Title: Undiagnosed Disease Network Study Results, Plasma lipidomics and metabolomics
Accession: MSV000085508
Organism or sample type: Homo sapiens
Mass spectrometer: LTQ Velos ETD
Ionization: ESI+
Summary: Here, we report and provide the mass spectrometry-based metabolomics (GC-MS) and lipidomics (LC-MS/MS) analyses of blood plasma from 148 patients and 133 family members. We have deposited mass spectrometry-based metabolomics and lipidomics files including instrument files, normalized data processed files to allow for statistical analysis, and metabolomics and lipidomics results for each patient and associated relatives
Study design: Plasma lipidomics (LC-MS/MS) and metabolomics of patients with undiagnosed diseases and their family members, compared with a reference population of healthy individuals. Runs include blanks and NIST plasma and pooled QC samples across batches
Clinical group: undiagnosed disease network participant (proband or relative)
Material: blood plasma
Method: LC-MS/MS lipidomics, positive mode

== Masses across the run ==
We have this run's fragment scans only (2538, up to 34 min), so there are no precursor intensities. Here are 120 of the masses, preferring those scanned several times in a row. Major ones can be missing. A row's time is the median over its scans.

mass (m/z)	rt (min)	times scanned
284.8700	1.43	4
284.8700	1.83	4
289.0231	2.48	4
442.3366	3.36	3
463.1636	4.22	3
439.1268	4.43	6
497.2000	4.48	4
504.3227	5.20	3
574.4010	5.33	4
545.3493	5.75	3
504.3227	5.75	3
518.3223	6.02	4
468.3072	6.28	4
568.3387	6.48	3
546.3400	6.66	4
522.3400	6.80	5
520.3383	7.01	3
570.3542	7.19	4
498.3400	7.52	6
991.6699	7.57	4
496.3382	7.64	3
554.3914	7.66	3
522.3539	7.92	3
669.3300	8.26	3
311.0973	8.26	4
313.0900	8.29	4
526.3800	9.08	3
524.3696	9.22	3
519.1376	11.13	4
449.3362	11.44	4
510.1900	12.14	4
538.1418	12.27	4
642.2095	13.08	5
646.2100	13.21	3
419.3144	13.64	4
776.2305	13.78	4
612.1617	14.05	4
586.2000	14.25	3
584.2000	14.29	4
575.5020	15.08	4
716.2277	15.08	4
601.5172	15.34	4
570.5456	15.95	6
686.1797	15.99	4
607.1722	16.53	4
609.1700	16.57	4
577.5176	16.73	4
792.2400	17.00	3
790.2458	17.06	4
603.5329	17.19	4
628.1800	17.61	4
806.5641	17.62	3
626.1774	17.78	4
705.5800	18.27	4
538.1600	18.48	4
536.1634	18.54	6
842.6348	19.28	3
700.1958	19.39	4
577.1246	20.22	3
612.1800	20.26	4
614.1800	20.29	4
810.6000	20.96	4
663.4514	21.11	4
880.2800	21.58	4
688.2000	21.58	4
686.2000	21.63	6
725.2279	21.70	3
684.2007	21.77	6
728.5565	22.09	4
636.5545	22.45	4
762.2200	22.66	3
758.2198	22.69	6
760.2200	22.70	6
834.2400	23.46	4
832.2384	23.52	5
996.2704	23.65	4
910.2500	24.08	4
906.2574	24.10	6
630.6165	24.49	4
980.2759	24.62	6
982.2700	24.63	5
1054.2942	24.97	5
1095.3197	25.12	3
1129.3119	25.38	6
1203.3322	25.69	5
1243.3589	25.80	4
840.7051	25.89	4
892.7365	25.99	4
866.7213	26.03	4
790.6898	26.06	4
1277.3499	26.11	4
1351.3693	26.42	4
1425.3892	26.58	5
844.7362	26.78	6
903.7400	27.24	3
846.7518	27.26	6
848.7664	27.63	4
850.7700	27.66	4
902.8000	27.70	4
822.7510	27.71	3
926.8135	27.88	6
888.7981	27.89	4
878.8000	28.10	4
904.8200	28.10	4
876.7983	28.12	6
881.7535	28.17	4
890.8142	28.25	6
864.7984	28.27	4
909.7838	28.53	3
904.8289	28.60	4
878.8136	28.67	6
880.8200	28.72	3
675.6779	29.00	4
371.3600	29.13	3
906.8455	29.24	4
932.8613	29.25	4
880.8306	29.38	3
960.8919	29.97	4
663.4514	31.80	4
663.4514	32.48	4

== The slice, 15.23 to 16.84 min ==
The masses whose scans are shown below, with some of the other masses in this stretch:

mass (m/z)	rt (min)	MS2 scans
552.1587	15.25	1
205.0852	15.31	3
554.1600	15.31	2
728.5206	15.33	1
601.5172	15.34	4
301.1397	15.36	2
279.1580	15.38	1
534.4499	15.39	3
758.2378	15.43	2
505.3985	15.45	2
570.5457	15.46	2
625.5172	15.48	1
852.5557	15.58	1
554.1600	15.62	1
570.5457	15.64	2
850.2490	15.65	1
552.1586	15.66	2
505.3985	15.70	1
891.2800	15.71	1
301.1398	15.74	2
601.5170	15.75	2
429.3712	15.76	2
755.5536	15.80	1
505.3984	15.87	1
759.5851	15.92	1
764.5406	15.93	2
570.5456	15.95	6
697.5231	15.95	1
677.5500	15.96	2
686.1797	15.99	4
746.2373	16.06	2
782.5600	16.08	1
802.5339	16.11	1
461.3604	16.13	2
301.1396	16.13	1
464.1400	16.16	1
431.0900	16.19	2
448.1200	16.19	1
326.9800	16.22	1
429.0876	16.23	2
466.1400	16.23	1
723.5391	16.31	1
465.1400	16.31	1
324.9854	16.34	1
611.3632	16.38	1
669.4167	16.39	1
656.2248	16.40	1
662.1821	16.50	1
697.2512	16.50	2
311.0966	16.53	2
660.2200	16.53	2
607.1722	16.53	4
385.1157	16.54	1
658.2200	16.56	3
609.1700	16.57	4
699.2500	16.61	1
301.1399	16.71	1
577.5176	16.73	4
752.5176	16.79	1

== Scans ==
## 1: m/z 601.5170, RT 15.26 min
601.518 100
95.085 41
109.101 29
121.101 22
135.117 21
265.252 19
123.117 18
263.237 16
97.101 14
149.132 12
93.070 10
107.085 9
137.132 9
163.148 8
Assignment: Likely formula C39H70O5 ([M+H-H2O]+, ion C39H69O4+). Confidence 0.84.
Fragment ions: 93.070 C7H9+; 95.085 C7H11+; 97.101 C7H13+; 107.085 C8H11+; 109.101 C8H13+; 121.101 C9H13+; 123.117 C9H15+; 135.117 C10H15+; 137.132 C10H17+; 149.132 C11H17+; 163.148 C12H19+; 263.237 C18H31O+; 265.252 C18H33O+; 601.518 C39H69O4+ precursor

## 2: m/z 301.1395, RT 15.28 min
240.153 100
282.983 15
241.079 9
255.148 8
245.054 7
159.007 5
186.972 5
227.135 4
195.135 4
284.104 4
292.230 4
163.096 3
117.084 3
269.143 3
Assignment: Composition C16H22NaO4+; not identified further. Another ion of the same compound would help confirm this.

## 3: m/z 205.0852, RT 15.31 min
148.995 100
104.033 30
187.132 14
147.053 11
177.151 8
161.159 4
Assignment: Best ion formula, uncertain: C12H13O3+. A better scan would help confirm this. Much of the strong signal is not assigned to this ion.

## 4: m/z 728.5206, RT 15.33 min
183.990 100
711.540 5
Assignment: Best ion formula, uncertain: C40H75NO8P+. A better scan would help confirm this. Much of the strong signal is not assigned to this ion.

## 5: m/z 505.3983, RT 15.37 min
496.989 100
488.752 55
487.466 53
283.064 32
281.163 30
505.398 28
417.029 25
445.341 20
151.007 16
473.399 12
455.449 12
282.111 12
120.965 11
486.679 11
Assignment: Best ion formula, uncertain: C30H53N2O4+. A better scan would help confirm this. Much of the strong signal is not assigned to this ion.

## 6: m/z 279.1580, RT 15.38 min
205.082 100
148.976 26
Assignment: Best ion formula, uncertain: C16H23O4+. Much of the strong signal is not assigned to this ion.

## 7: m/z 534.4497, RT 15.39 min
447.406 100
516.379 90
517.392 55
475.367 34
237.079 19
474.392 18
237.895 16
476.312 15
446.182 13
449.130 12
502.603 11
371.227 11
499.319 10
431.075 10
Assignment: Best ion formula, uncertain: C33H60NO4+. A better scan would help confirm this. Much of the strong signal is not assigned to this ion.

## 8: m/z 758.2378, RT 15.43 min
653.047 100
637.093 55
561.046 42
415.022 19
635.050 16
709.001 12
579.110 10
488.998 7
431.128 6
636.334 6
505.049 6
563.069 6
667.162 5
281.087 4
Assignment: Likely siloxane background ion. A better scan would help confirm this. Confidence 0.93.

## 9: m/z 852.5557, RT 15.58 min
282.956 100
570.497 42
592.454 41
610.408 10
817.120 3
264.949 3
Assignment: Best ion formula, uncertain: C43H83NO13P+. Another ion of the same compound would help confirm this.

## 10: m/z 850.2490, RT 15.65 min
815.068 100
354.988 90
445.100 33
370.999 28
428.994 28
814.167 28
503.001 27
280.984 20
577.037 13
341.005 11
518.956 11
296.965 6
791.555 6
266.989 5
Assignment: Likely siloxane background ion. A better scan would help confirm this. Confidence 0.93.

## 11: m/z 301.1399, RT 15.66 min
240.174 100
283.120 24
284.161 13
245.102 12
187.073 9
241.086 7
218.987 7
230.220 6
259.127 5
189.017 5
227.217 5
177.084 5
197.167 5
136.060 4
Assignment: Best ion formula, uncertain: C16H22NaO4+. A better scan would help confirm this.

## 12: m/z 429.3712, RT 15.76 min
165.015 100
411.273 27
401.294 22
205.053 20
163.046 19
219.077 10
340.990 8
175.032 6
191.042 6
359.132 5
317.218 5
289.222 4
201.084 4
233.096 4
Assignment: Composition C29H49O2+; not identified further. A better scan would help confirm this. Much of the strong signal is not assigned to this ion.

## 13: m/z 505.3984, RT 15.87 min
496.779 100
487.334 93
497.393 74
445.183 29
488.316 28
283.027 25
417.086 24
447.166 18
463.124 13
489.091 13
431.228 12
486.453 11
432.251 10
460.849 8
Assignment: Best ion formula, uncertain: C30H53N2O4+. A better scan would help confirm this. Much of the strong signal is not assigned to this ion.

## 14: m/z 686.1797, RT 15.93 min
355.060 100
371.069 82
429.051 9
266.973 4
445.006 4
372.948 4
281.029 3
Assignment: Likely siloxane background ion. A better scan would help confirm this. Confidence 0.93.

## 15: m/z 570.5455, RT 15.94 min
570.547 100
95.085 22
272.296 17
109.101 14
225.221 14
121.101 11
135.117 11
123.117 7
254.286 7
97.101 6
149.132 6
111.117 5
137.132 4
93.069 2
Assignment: Fragments with one fitting formula: 149.132 C11H17+, 137.132 C10H17+, 135.117 C10H15+, 123.117 C9H15+, 121.101 C9H13+, 111.117 C8H15+, 109.101 C8H13+, 97.101 C7H13+, 95.085 C7H11+, 93.069 C7H9+. No confident formula. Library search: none.

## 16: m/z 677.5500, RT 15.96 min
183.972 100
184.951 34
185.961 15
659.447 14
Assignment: Likely inorganic or metal-containing ion. Confidence 0.80.

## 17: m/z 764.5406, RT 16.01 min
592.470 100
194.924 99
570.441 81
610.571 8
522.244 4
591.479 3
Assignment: Best ion formula, uncertain: C40H79NO10P+. A better scan would help confirm this. Confidence 0.71.
Fragment ions: 592.470 C32H67NO6P+

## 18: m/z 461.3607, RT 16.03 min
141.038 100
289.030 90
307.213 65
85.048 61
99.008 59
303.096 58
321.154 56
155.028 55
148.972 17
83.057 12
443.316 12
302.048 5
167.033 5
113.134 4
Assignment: Best ion formula, uncertain: C29H49O4+. A better scan would help confirm this. Much of the strong signal is not assigned to this ion.

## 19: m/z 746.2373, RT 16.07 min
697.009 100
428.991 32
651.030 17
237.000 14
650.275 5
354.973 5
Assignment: Likely siloxane background ion. A better scan would help confirm this. Confidence 0.93.

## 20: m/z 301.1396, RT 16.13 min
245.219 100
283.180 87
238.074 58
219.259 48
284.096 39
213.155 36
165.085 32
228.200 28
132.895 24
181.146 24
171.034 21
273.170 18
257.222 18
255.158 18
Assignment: Composition C16H22NaO4+; not identified further. Another ion of the same compound would help confirm this.

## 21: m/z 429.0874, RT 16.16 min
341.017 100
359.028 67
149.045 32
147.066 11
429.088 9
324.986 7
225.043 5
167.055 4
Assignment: Likely siloxane background ion. Confidence 0.95.

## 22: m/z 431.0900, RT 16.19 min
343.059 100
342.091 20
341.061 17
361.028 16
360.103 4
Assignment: Likely inorganic or metal-containing ion. A better scan would help confirm this. Confidence 0.78.

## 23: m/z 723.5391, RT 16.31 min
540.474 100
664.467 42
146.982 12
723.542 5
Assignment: A weak lead: SM 34:2;O2, C39H77N2O6P, [M+Na]+. Confidence 0.55.
Fragment ions: 146.982 C2H5NaO4P+; 664.467 C36H68NNaO6P+; 723.542 C39H77N2NaO6P+ precursor

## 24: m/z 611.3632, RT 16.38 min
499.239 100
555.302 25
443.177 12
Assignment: Best ion formula, uncertain: C40H52O3P+. Confidence 0.66. Likely class: Benzene and substituted derivatives.
Fragment ions: 443.177 C28H28O3P+; 499.239 C32H36O3P+; 555.302 C36H44O3P+
Candidates for C40H51O3P [M+H]+, with the chance of each: CC(C)(C)c1ccc(OP(Oc2ccc(-c3ccccc3)cc2)Oc2ccc(C(C)(C)C)cc2C(C)(C)C)c(C(C)(C)C)c1 (in silico), p=0.10; something else, p=0.90

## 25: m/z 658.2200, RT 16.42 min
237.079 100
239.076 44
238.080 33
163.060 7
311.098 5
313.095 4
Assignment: Ranked ion formulas (unconfirmed): C24H41N3O16P+ 0.08. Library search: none.

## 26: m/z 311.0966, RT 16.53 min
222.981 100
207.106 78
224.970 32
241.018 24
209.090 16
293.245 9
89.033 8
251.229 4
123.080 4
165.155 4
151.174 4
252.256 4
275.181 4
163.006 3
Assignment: Likely siloxane background ion. A better scan would help confirm this. Confidence 0.93.

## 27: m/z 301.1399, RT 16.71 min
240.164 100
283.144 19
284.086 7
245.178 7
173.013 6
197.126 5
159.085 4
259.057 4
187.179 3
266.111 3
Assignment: Composition C16H22NaO4+; not identified further. Another ion of the same compound would help confirm this.

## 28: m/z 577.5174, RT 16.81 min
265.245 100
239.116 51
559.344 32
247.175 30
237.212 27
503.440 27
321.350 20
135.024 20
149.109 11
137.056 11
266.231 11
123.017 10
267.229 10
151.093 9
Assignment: Composition C37H69O4+; not identified further. A better scan would help confirm this. Much of the strong signal is not assigned to this ion.

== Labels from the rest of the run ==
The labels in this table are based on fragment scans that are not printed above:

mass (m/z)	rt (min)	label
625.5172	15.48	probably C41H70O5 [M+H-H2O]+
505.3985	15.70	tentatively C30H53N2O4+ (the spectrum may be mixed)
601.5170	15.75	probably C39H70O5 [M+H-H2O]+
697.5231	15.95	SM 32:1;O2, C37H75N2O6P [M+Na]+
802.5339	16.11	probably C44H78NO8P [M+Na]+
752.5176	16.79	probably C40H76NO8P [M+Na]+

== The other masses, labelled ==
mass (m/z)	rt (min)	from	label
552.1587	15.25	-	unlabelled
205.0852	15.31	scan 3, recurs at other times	tentatively C12H13O3+ (the spectrum may be mixed) (perhaps background, or a peak's tail)
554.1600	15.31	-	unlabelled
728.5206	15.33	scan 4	tentatively C40H75NO8P+ (the spectrum may be mixed)
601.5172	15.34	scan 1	probably C39H70O5 [M+H-H2O]+
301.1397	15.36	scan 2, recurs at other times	probably C16H22NaO4+ (perhaps background, or a peak's tail)
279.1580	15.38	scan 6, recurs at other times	tentatively C16H23O4+ (the spectrum may be mixed) (perhaps background, or a peak's tail)
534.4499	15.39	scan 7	tentatively C33H60NO4+ (the spectrum may be mixed)
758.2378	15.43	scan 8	probably a siloxane background ion
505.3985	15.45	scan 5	tentatively C30H53N2O4+ (the spectrum may be mixed)
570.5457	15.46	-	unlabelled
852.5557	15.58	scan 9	tentatively C43H83NO13P+
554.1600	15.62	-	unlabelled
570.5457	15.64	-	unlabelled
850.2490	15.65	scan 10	probably a siloxane background ion
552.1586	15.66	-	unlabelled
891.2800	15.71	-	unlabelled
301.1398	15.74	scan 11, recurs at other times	tentatively C16H22NaO4+ (perhaps background, or a peak's tail)
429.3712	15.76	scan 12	probably C29H49O2+ (the spectrum may be mixed)
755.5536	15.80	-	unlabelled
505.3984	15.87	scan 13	tentatively C30H53N2O4+ (the spectrum may be mixed)
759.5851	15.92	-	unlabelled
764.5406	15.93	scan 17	tentatively C40H79NO10P+
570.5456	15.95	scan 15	unlabelled
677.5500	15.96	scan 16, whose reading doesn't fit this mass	unlabelled
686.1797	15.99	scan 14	probably a siloxane background ion
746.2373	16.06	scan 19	probably a siloxane background ion
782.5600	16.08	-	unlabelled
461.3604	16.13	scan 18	tentatively C29H49O4+ (the spectrum may be mixed)
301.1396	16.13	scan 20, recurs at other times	probably C16H22NaO4+ (perhaps background, or a peak's tail)
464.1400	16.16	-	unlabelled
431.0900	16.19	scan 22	probably an inorganic or metal-containing ion
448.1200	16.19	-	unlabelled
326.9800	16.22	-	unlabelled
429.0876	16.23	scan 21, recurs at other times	probably a siloxane background ion (perhaps background, or a peak's tail)
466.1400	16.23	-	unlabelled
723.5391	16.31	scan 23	tentatively SM 34:2;O2, C39H77N2O6P [M+Na]+
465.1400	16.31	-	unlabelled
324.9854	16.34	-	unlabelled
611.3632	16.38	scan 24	tentatively C40H52O3P+
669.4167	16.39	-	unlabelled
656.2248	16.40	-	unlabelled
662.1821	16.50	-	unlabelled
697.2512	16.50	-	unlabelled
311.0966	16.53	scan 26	probably a siloxane background ion
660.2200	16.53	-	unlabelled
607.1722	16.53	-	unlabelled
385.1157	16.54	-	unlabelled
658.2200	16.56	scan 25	unlabelled
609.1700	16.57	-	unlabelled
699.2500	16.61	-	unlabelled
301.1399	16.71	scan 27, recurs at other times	probably C16H22NaO4+ (perhaps background, or a peak's tail)
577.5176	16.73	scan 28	probably C37H69O4+ (the spectrum may be mixed)